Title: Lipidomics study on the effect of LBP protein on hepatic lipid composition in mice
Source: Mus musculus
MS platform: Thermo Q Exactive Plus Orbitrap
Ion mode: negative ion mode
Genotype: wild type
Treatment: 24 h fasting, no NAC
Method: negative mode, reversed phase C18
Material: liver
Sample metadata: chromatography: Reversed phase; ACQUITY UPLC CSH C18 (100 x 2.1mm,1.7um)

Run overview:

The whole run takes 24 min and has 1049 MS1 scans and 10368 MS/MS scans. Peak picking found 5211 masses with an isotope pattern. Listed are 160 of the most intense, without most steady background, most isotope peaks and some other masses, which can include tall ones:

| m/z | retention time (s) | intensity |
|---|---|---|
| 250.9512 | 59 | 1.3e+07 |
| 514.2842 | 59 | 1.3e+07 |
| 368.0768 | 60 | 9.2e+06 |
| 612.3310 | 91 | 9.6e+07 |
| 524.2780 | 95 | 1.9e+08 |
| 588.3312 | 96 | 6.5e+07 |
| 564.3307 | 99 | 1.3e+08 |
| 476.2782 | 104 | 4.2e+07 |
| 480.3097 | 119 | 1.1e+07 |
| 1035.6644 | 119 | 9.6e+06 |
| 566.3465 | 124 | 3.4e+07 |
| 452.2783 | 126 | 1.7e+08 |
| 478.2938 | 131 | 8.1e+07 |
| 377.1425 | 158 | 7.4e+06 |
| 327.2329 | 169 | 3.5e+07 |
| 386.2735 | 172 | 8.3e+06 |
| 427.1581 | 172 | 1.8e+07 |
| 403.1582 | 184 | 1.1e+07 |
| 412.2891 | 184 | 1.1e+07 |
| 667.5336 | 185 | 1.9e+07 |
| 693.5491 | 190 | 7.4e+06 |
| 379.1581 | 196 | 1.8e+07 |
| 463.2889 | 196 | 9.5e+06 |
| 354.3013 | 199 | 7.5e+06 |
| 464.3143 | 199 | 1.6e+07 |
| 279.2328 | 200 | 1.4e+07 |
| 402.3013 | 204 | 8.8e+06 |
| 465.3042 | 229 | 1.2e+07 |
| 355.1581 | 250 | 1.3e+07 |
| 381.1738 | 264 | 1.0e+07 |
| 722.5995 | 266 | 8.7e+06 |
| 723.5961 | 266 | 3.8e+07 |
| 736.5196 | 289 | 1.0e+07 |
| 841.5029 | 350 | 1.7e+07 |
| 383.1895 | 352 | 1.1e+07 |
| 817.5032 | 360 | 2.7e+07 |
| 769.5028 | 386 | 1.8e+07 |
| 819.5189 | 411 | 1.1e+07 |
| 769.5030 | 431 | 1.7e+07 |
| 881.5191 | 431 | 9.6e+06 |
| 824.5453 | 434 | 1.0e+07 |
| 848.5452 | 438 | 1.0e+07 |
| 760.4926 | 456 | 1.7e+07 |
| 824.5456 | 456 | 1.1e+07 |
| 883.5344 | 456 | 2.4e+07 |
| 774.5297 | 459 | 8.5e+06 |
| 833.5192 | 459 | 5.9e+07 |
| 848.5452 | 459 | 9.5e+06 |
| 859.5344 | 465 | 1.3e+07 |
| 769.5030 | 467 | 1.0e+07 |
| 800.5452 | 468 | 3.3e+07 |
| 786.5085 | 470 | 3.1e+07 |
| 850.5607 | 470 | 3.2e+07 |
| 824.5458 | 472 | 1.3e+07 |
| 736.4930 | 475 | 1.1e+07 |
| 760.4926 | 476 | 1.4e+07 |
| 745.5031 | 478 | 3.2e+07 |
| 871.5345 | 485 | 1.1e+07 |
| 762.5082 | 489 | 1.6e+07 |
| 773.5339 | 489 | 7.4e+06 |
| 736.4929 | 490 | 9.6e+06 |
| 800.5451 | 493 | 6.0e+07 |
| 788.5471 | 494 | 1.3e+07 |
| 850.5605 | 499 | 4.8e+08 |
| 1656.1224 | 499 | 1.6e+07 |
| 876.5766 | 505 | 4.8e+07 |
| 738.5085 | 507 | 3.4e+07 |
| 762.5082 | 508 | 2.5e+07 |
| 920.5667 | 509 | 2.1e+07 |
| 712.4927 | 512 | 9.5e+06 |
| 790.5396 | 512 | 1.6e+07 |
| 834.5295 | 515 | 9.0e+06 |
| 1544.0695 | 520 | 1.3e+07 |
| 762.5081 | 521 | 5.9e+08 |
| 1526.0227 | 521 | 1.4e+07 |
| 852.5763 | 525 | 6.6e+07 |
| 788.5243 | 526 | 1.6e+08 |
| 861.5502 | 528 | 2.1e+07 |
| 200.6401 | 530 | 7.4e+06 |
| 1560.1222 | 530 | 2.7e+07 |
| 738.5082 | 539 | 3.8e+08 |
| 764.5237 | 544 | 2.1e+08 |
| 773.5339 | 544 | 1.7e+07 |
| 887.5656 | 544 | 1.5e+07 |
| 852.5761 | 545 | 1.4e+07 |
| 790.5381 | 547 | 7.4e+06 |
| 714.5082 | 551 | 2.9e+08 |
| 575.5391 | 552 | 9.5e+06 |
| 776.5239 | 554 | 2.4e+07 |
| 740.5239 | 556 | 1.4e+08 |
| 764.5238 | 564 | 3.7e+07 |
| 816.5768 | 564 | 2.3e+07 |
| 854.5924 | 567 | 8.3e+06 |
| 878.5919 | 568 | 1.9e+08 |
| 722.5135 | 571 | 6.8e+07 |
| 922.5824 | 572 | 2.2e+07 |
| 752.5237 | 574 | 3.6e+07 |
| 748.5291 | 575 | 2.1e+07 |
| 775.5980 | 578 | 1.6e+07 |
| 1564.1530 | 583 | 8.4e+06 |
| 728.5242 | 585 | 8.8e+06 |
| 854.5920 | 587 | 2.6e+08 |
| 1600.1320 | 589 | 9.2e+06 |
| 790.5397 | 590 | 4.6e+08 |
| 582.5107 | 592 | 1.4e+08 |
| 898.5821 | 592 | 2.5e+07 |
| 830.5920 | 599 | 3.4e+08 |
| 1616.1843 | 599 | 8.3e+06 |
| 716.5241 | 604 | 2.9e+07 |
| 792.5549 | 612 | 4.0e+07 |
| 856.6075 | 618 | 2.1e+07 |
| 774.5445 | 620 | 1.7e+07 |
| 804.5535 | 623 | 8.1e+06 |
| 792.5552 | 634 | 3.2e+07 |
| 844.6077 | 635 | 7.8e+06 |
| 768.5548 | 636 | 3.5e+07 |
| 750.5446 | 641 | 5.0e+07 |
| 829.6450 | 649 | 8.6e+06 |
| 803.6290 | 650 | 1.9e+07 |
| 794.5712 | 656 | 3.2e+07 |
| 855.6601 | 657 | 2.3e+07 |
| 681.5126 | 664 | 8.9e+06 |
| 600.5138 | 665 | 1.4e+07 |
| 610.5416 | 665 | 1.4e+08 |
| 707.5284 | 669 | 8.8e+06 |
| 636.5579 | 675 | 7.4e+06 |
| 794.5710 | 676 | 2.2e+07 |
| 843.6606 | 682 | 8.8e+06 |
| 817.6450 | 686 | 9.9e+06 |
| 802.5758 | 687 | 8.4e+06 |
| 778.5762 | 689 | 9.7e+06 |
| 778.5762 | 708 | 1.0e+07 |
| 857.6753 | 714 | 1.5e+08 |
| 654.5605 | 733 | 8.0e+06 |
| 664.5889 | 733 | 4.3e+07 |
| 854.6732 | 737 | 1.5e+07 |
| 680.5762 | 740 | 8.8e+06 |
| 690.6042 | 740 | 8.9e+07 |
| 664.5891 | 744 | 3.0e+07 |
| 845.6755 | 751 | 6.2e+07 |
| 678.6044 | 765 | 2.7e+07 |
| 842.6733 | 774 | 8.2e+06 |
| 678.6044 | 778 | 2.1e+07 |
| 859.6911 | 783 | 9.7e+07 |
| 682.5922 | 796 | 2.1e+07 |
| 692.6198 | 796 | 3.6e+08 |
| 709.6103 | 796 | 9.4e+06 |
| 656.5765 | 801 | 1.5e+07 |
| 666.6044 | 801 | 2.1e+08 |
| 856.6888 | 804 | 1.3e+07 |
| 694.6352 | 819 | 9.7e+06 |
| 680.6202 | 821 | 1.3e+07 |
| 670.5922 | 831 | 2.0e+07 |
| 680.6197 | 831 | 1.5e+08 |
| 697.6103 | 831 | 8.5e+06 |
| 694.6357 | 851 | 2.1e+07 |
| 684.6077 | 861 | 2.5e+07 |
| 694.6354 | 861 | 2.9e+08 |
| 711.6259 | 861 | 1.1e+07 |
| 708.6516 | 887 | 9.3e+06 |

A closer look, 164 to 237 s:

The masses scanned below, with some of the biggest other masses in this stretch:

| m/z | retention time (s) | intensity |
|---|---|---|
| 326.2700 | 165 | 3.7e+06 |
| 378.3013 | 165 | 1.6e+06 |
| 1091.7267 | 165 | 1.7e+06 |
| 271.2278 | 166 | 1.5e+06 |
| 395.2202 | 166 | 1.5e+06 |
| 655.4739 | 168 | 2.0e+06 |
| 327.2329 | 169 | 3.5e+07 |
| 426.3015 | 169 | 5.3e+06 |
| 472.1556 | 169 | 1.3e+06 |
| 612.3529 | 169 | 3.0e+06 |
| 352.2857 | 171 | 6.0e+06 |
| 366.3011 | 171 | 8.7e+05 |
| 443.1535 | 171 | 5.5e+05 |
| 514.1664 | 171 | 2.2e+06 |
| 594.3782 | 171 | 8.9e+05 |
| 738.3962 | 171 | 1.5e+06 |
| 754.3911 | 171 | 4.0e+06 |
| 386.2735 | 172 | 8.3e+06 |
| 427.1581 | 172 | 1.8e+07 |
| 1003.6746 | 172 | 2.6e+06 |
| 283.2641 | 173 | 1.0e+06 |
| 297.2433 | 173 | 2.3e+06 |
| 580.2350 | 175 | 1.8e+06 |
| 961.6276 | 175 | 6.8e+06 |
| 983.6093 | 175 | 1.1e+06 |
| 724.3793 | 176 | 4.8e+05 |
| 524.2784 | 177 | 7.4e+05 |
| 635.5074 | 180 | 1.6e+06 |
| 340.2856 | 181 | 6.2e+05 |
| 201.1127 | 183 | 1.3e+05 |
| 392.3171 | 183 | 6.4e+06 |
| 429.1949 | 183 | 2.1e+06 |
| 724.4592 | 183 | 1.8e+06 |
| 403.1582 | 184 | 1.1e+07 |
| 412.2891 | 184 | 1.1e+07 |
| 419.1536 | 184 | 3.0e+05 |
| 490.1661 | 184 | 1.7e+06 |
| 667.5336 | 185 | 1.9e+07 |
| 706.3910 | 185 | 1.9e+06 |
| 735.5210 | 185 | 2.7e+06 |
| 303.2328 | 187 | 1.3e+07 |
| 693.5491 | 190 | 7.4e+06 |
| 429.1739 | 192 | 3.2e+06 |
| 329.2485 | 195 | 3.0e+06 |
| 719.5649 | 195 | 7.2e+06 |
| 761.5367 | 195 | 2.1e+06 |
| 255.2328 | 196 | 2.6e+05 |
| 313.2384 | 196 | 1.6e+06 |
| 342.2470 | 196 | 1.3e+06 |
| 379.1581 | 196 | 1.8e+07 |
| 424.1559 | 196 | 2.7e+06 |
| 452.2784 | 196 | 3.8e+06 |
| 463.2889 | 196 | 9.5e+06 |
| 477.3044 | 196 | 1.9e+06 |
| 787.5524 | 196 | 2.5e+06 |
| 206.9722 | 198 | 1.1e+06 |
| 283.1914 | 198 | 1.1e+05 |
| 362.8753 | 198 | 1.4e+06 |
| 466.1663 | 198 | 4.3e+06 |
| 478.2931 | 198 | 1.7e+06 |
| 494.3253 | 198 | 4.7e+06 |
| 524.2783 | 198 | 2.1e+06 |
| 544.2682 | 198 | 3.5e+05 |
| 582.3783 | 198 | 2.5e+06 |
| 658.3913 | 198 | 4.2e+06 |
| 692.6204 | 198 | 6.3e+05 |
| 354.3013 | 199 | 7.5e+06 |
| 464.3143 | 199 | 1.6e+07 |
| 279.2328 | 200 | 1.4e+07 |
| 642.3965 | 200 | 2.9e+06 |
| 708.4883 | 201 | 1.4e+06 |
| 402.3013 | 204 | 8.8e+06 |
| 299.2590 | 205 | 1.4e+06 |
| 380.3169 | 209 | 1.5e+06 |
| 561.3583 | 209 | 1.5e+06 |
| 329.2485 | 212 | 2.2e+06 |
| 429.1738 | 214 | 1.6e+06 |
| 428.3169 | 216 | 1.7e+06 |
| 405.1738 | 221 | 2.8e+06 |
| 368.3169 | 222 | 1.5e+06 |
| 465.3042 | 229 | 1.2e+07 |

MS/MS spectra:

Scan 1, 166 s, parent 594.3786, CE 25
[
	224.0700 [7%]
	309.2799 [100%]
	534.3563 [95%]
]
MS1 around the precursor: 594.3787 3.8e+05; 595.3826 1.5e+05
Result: Lipid: LPC 20:1 (C28H56NO7P, [M+HCOO]-).
Assigned peaks: 224.0700 = C7H15NO5P-; 309.2799 = C20H37O2-; 534.3563 = C27H53NO7P- (C2H4O2 lost)

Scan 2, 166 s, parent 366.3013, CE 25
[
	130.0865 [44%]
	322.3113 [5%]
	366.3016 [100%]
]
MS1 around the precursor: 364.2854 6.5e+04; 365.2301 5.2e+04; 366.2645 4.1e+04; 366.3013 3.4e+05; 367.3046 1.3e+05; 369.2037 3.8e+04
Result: Ion C22H40NO3-, likely [M-H]- of C22H41NO3; structure open. (p = 0.89).
Assigned peaks: 130.0865 = C6H12NO2-; 322.3113 = C21H40NO- (CO2 lost); 366.3016 = C22H40NO3- (precursor)

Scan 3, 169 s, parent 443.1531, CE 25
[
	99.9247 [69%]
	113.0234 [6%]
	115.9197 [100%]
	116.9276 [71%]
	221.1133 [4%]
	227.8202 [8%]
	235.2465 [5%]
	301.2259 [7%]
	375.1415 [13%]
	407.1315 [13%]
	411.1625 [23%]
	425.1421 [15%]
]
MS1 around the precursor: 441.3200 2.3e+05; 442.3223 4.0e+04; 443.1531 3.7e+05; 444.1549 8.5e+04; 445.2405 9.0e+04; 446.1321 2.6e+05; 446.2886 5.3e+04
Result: Mass differences fit H2O to 425.1421, 2 H2O to 407.1315.

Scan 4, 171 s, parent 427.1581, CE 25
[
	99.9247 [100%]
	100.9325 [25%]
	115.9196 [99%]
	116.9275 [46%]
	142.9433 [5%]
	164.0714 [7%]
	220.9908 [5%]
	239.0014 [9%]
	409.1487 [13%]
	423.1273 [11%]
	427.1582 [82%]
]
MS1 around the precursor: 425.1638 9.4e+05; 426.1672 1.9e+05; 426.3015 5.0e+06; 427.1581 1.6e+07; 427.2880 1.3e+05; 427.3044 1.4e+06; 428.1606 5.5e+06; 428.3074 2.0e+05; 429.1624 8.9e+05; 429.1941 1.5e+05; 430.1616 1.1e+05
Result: Reads as iron adduct ion (FeC15H35N2O6S-). (p = 0.59)

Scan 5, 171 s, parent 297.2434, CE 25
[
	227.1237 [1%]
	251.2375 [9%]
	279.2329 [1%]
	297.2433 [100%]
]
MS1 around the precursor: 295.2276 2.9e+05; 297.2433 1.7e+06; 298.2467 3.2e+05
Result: The ion is C18H33O3-. (p = 1.00).
Assigned peaks: 251.2375 = C17H31O- (CH2O2 lost); 279.2329 = C18H31O2- (H2O lost); 297.2433 = C18H33O3- (precursor)

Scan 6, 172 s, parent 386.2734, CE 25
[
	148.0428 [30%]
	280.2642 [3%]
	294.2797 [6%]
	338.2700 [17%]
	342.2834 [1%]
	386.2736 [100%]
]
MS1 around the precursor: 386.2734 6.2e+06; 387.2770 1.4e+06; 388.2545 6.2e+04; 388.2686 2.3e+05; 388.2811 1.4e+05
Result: [M-H]- of C21H41NO3S: Met-C16:0, CCCCCCCCCCCCCCCC(=O)NC(CCSC)C(=O)O, or an isomer much like it. (p = 0.94).
Assigned peaks: 148.0428 = C5H10NO2S-; 280.2642 = C18H34NO- (C3H6O2S lost); 294.2797 = C19H36NO- (C2H4O2S lost); 338.2700 = C20H36NO3- (CH4S lost); 342.2834 = C20H40NOS- (CO2 lost); 386.2736 = C21H40NO3S- (precursor)

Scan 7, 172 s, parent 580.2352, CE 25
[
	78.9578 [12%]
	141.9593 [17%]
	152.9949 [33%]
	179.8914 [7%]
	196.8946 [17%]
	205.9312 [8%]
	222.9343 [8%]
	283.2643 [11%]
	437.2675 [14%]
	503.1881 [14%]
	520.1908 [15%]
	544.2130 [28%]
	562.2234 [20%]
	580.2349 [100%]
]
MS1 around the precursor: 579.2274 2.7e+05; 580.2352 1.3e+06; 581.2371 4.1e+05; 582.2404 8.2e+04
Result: Mass differences fit H2O to 562.2234, 2 H2O to 544.2130.

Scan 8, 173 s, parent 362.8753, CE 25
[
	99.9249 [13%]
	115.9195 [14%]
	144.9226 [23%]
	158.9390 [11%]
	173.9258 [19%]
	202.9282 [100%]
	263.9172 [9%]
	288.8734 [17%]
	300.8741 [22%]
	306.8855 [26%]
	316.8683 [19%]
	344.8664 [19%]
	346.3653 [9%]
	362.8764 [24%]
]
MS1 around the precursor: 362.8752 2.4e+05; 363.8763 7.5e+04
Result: Likely inorganic or metal-containing ion. (p = 0.80)

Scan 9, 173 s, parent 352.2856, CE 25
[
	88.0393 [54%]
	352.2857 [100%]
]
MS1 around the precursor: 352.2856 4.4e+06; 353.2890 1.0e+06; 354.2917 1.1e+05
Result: Ion C21H38NO3-, likely [M-H]- of C21H39NO3; structure open.

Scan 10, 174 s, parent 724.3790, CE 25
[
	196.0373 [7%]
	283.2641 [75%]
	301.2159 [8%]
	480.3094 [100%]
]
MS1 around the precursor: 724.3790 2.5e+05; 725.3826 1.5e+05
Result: Unassigned.

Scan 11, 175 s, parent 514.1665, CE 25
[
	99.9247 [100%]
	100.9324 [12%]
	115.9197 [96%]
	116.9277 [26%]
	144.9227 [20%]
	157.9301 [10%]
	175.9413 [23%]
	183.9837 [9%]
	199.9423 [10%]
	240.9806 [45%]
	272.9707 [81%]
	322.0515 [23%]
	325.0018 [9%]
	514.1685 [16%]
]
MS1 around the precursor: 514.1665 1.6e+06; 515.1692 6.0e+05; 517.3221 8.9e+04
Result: Reads as iron adduct ion (FeC18H38N2O9S-). (p = 0.54)

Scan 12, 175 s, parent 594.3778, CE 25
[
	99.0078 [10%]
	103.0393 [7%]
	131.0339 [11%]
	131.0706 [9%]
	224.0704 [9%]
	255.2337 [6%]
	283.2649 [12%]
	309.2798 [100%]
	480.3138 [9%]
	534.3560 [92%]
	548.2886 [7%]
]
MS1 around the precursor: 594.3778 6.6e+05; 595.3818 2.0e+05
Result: Fragments are those of a lysophosphatidylcholine. Mass fits LPC 20:1, C28H56NO7P, as [M+HCOO]-.
Assigned peaks: 99.0078 = C4H3O3-; 103.0393 = C4H7O3-; 131.0339 = C5H7O4-; 131.0706 = C6H11O3-; 255.2337 = C16H31O2-; 283.2649 = C18H35O2-; 309.2798 = C20H37O2-; 534.3560 = C27H53NO7P- (C2H4O2 lost)

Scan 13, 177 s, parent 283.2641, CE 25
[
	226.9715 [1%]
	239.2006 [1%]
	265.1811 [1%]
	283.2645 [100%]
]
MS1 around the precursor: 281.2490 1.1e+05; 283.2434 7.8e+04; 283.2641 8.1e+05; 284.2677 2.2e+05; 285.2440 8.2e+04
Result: Elutes with scan 12, whose fragments include this mass, so it may be a piece broken off in the ion source. Without that clue: Ion formula probably C18H35O2-. A better scan would help confirm this.

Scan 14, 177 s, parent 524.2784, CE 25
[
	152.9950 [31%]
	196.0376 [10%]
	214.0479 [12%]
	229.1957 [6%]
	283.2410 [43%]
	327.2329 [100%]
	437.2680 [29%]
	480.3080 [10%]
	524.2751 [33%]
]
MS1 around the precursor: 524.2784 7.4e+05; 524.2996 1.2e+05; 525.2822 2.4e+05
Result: LPE 22:6, C27H44NO7P, [M-H]-; lysophosphatidylethanolamine by its class-specific fragments.
Assigned peaks: 152.9950 = C3H6O5P-; 196.0376 = C5H11NO5P-; 214.0479 = C5H13NO6P-; 229.1957 = C17H25-; 327.2329 = C22H31O2- (C5H12NO5P lost); 524.2751 = C27H43NO7P- (precursor)

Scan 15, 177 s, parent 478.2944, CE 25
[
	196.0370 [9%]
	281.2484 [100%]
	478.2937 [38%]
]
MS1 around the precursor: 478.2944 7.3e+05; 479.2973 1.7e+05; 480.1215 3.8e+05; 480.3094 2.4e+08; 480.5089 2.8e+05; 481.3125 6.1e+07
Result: Fragments are those of a lysophosphatidylethanolamine. Mass fits LPE 18:1, C23H46NO7P, as [M-H]-.
Assigned peaks: 196.0370 = C5H11NO5P-; 281.2484 = C18H33O2- (C5H12NO5P lost); 478.2937 = C23H45NO7P- (precursor)

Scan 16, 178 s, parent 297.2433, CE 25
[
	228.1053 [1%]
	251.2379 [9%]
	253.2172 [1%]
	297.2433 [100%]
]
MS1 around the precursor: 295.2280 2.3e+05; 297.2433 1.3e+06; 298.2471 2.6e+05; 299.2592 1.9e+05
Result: The ion is C18H33O3-. (p = 1.00). Likely class: Fatty Acyls. May be an in-source fragment.
Assigned peaks: 251.2379 = C17H31O- (CH2O2 lost); 253.2172 = C16H29O2- (C2H4O lost); 297.2433 = C18H33O3- (precursor)

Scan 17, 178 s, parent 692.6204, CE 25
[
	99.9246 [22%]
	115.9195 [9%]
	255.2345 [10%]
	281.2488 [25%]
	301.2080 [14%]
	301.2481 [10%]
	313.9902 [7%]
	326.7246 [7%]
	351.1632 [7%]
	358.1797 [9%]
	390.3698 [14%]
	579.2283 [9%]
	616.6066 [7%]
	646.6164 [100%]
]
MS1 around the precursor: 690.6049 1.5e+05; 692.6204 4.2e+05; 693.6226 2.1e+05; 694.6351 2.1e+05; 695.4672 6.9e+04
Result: The ion is C43H82NO5-.

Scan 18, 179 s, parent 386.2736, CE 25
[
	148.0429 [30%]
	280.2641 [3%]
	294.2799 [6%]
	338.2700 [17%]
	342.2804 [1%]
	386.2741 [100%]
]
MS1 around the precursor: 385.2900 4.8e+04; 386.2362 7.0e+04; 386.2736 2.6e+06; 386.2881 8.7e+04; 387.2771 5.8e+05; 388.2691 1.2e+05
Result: [M-H]- of C21H41NO3S: Met-C16:0, CCCCCCCCCCCCCCCC(=O)NC(CCSC)C(=O)O, or an isomer much like it. (p = 0.94).
Assigned peaks: 148.0429 = C5H10NO2S-; 280.2641 = C18H34NO- (C3H6O2S lost); 294.2799 = C19H36NO- (C2H4O2S lost); 338.2700 = C20H36NO3- (CH4S lost); 386.2741 = C21H40NO3S- (precursor)

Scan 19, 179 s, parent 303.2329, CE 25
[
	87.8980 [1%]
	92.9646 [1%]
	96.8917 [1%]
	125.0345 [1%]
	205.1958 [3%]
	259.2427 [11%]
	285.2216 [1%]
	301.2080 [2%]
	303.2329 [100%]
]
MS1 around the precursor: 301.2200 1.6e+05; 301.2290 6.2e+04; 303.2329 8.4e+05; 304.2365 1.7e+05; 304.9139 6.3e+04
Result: The ion is C20H31O2-. (p = 1.00). Likely class: Fatty Acyls. May be an in-source fragment.
Assigned peaks: 205.1958 = C15H25- (C5H6O2 lost); 259.2427 = C19H31- (CO2 lost); 285.2216 = C20H29O- (H2O lost); 303.2329 = C20H31O2- (precursor)

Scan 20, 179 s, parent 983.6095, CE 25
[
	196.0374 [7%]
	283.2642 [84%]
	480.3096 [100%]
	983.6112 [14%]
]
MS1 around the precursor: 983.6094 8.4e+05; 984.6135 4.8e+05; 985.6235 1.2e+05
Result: Ion formula probably C46H94N2NaO14P2-. Another ion of the same compound would help confirm this. (p = 0.90).
Assigned peaks: 283.2642 = C18H35O2-; 983.6112 = C46H94N2NaO14P2- (precursor)

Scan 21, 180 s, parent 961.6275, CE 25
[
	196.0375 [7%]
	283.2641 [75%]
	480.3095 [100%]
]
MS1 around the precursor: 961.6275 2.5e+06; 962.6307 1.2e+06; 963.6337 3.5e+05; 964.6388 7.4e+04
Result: The ion is C46H95N2O14P2-. (p = 0.91). Likely class: Glycerophospholipids.
Assigned peaks: 196.0375 = C5H11NO5P-; 283.2641 = C18H35O2-; 480.3095 = C23H47NO7P-

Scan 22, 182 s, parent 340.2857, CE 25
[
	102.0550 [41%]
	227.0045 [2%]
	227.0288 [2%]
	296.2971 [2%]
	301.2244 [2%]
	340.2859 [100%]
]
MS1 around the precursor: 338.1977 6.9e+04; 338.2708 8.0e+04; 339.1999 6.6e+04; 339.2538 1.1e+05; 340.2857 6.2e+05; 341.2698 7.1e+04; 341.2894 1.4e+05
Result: Ion formula probably C20H38NO3-. (p = 0.68).
Assigned peaks: 102.0550 = C4H8NO2-; 340.2859 = C20H38NO3- (precursor)

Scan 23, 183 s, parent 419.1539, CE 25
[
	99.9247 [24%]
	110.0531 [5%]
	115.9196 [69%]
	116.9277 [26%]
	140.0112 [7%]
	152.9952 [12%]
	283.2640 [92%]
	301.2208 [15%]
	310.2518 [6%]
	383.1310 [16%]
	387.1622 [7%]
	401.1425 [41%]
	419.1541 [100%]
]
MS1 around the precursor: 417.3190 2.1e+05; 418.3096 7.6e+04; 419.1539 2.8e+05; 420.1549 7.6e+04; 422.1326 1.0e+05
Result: Mass differences fit H2O to 401.1425, 2 H2O to 383.1310.

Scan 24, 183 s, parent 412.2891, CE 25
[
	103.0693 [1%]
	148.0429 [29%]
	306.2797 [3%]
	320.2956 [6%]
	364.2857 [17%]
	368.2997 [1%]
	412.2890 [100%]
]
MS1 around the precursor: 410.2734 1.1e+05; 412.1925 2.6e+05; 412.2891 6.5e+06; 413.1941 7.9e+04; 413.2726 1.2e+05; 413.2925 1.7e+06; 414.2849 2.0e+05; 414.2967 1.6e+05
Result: Tentatively the lipid FA 18:1 amide of methionine (C23H43NO3S, [M-H]-). (p = 0.62).
Assigned peaks: 148.0429 = C5H10NO2S-; 306.2797 = C20H36NO- (C3H6O2S lost); 320.2956 = C21H38NO- (C2H4O2S lost); 364.2857 = C22H38NO3- (CH4S lost); 368.2997 = C22H42NOS- (CO2 lost); 412.2890 = C23H42NO3S- (precursor)

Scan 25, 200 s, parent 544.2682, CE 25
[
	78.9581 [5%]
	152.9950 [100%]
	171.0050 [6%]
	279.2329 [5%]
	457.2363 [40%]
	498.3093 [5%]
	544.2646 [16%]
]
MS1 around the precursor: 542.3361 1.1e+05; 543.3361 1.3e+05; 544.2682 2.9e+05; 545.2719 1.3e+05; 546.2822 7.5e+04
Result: Tentatively the lipid LPS 20:4 (C26H44NO9P, [M-H]-). (p = 0.55).
Assigned peaks: 78.9581 = O3P-; 152.9950 = C3H6O5P-; 279.2329 = C18H31O2-; 457.2363 = C23H38O7P- (C3H5NO2 lost); 544.2646 = C26H43NO9P- (precursor)

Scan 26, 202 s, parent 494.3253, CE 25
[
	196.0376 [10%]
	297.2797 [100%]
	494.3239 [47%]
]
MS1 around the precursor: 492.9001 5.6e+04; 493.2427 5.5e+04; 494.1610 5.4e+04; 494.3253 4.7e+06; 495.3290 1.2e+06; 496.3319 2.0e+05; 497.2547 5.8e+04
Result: Probably LPE 19:0, C24H50NO7P, as [M-H]-. (p = 0.83).
Assigned peaks: 196.0376 = C5H11NO5P-; 297.2797 = C19H37O2- (C5H12NO5P lost); 494.3239 = C24H49NO7P- (precursor)

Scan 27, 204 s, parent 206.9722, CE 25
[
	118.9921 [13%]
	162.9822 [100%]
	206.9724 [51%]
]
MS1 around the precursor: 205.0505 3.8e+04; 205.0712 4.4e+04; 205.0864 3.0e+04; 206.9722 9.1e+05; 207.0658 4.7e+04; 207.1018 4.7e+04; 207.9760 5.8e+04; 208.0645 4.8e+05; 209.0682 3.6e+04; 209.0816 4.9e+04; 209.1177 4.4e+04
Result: Likely inorganic or metal-containing ion. (p = 0.80)

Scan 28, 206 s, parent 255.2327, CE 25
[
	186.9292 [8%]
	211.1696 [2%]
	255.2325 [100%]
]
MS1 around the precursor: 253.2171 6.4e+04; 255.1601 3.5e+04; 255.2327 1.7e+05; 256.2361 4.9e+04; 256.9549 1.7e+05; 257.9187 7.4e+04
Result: Likely inorganic or metal-containing ion. A better scan would help confirm this. (p = 0.78)

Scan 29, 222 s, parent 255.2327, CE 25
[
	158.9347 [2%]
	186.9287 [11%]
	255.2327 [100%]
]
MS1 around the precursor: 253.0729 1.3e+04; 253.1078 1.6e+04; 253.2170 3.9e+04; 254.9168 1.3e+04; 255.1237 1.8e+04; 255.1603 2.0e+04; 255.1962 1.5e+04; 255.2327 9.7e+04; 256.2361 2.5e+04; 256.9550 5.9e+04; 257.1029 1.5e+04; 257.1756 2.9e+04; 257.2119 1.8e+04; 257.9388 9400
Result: Likely inorganic or metal-containing ion. A better scan would help confirm this. (p = 0.78)

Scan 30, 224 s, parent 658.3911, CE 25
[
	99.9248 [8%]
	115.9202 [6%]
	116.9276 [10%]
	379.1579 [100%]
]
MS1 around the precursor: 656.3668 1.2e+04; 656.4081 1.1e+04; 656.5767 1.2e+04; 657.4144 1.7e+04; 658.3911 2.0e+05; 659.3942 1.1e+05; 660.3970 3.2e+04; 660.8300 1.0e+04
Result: Formula candidates: C44H52NO4- 0.74. If right, neutral C44H53NO4, [M-H]-.

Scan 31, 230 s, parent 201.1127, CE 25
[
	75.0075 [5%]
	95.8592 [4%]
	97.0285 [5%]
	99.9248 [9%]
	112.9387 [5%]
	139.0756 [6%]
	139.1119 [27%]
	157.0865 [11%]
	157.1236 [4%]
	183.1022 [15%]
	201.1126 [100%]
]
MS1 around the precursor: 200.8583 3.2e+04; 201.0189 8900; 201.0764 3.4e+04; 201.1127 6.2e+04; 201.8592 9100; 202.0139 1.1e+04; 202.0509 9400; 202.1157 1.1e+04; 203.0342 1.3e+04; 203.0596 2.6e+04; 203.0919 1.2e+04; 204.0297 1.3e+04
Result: Ion formula probably C10H17O4-. A better scan would help confirm this. (p = 0.90) The spectrum may be mixed.
Assigned peaks: 97.0285 = C5H5O2- (C5H12O2 lost); 139.0756 = C8H11O2- (C2H6O2 lost); 139.1119 = C9H15O- (CH2O3 lost); 157.0865 = C8H13O3- (C2H4O lost); 157.1236 = C9H17O2- (CO2 lost); 183.1022 = C10H15O3- (H2O lost); 201.1126 = C10H17O4- (precursor)

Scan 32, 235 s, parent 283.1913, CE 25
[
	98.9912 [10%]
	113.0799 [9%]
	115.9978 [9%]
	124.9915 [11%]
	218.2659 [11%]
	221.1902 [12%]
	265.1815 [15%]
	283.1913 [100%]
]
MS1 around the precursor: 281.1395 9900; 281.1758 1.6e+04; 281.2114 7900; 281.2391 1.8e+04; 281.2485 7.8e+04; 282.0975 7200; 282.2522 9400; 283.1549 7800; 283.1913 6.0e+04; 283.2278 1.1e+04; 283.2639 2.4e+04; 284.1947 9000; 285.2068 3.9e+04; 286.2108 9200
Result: Ion formula probably C16H27O4-.

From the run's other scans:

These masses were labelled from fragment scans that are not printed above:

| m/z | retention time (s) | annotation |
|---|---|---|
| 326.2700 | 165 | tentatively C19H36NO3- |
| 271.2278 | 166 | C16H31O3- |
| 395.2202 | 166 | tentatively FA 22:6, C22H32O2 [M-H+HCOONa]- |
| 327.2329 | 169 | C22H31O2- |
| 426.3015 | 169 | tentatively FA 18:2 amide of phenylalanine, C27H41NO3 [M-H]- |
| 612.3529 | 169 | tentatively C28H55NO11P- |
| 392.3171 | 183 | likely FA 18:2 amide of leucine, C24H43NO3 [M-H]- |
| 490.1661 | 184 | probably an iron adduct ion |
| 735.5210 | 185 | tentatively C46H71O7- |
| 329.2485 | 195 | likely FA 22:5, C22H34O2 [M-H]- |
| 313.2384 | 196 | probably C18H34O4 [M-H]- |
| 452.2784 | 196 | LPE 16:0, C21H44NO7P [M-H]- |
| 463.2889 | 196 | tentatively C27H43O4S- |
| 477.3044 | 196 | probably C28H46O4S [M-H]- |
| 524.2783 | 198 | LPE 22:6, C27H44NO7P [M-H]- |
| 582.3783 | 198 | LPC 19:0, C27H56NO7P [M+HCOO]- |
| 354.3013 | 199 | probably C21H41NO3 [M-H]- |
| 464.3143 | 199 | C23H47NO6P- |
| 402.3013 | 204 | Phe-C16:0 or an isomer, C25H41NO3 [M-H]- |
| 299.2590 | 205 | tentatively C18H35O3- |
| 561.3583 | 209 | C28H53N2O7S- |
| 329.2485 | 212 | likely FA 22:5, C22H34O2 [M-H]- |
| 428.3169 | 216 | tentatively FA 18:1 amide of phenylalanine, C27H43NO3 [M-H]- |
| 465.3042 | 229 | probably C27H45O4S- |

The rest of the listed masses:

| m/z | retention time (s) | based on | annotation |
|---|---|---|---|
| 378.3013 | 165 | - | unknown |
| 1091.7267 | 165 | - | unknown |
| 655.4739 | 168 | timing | probably [2M-H]- of the molecule that gives 395.2202 (tentatively FA 22:6) |
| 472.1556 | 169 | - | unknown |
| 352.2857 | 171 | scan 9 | probably C21H39NO3 [M-H]- |
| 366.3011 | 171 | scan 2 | probably C22H41NO3 [M-H]- |
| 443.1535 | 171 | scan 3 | unknown |
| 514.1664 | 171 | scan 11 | probably an iron adduct ion |
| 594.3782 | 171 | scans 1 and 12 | LPC 20:1, C28H56NO7P [M+HCOO]- |
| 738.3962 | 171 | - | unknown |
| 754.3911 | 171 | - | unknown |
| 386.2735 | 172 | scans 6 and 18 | Met-C16:0 or an isomer, C21H41NO3S [M-H]- |
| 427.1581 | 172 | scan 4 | probably an iron adduct ion |
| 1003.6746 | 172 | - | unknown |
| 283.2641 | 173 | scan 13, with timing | C18H35O2-, probably an in-source fragment of the molecule that gives 961.6276 (C46H95N2O14P2-) |
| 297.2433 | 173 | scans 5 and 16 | C18H33O3- |
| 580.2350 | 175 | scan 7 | unknown |
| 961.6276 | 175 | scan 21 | C46H95N2O14P2- |
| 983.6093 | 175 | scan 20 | tentatively C46H94N2NaO14P2- |
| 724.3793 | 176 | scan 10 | unknown |
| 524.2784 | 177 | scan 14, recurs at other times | LPE 22:6, C27H44NO7P [M-H]- (perhaps background, or a peak's tail) |
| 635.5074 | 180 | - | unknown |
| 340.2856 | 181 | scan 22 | tentatively C20H38NO3- |
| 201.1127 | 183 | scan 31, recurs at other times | tentatively C10H17O4- (the spectrum may be mixed) (perhaps background, or a peak's tail) |
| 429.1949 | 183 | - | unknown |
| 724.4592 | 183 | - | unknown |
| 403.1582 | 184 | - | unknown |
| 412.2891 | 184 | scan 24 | tentatively FA 18:1 amide of methionine, C23H43NO3S [M-H]- |
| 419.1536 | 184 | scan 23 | unknown |
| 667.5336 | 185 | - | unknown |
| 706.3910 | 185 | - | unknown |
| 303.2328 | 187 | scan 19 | C20H31O2- |
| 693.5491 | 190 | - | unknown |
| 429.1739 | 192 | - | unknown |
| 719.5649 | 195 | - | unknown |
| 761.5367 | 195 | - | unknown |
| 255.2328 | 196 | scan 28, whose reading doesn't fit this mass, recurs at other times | unknown (perhaps background, or a peak's tail) |
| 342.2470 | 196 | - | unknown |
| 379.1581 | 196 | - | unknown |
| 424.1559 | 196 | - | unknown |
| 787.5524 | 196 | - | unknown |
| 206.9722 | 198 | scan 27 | probably an inorganic or metal-containing ion |
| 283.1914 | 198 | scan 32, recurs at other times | tentatively C16H27O4- (perhaps background, or a peak's tail) |
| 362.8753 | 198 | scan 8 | probably an inorganic or metal-containing ion |
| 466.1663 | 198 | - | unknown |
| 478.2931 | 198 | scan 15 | LPE 18:1, C23H46NO7P [M-H]- |
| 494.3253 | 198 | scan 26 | likely LPE 19:0, C24H50NO7P [M-H]- |
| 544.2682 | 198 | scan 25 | tentatively LPS 20:4, C26H44NO9P [M-H]- |
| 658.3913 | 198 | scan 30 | unknown |
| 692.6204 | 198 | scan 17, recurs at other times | probably C43H82NO5- (perhaps background, or a peak's tail) |
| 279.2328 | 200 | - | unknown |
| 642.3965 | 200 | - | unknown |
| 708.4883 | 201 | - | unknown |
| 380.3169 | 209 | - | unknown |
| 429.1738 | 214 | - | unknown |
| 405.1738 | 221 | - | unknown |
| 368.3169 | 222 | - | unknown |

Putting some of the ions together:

- At 166 s, 2 masses probably come from one molecule, tentatively FA 22:6 (C22H32O2): 395.2202 [M-H+HCOONa]- and 655.4739 [2M-H]-.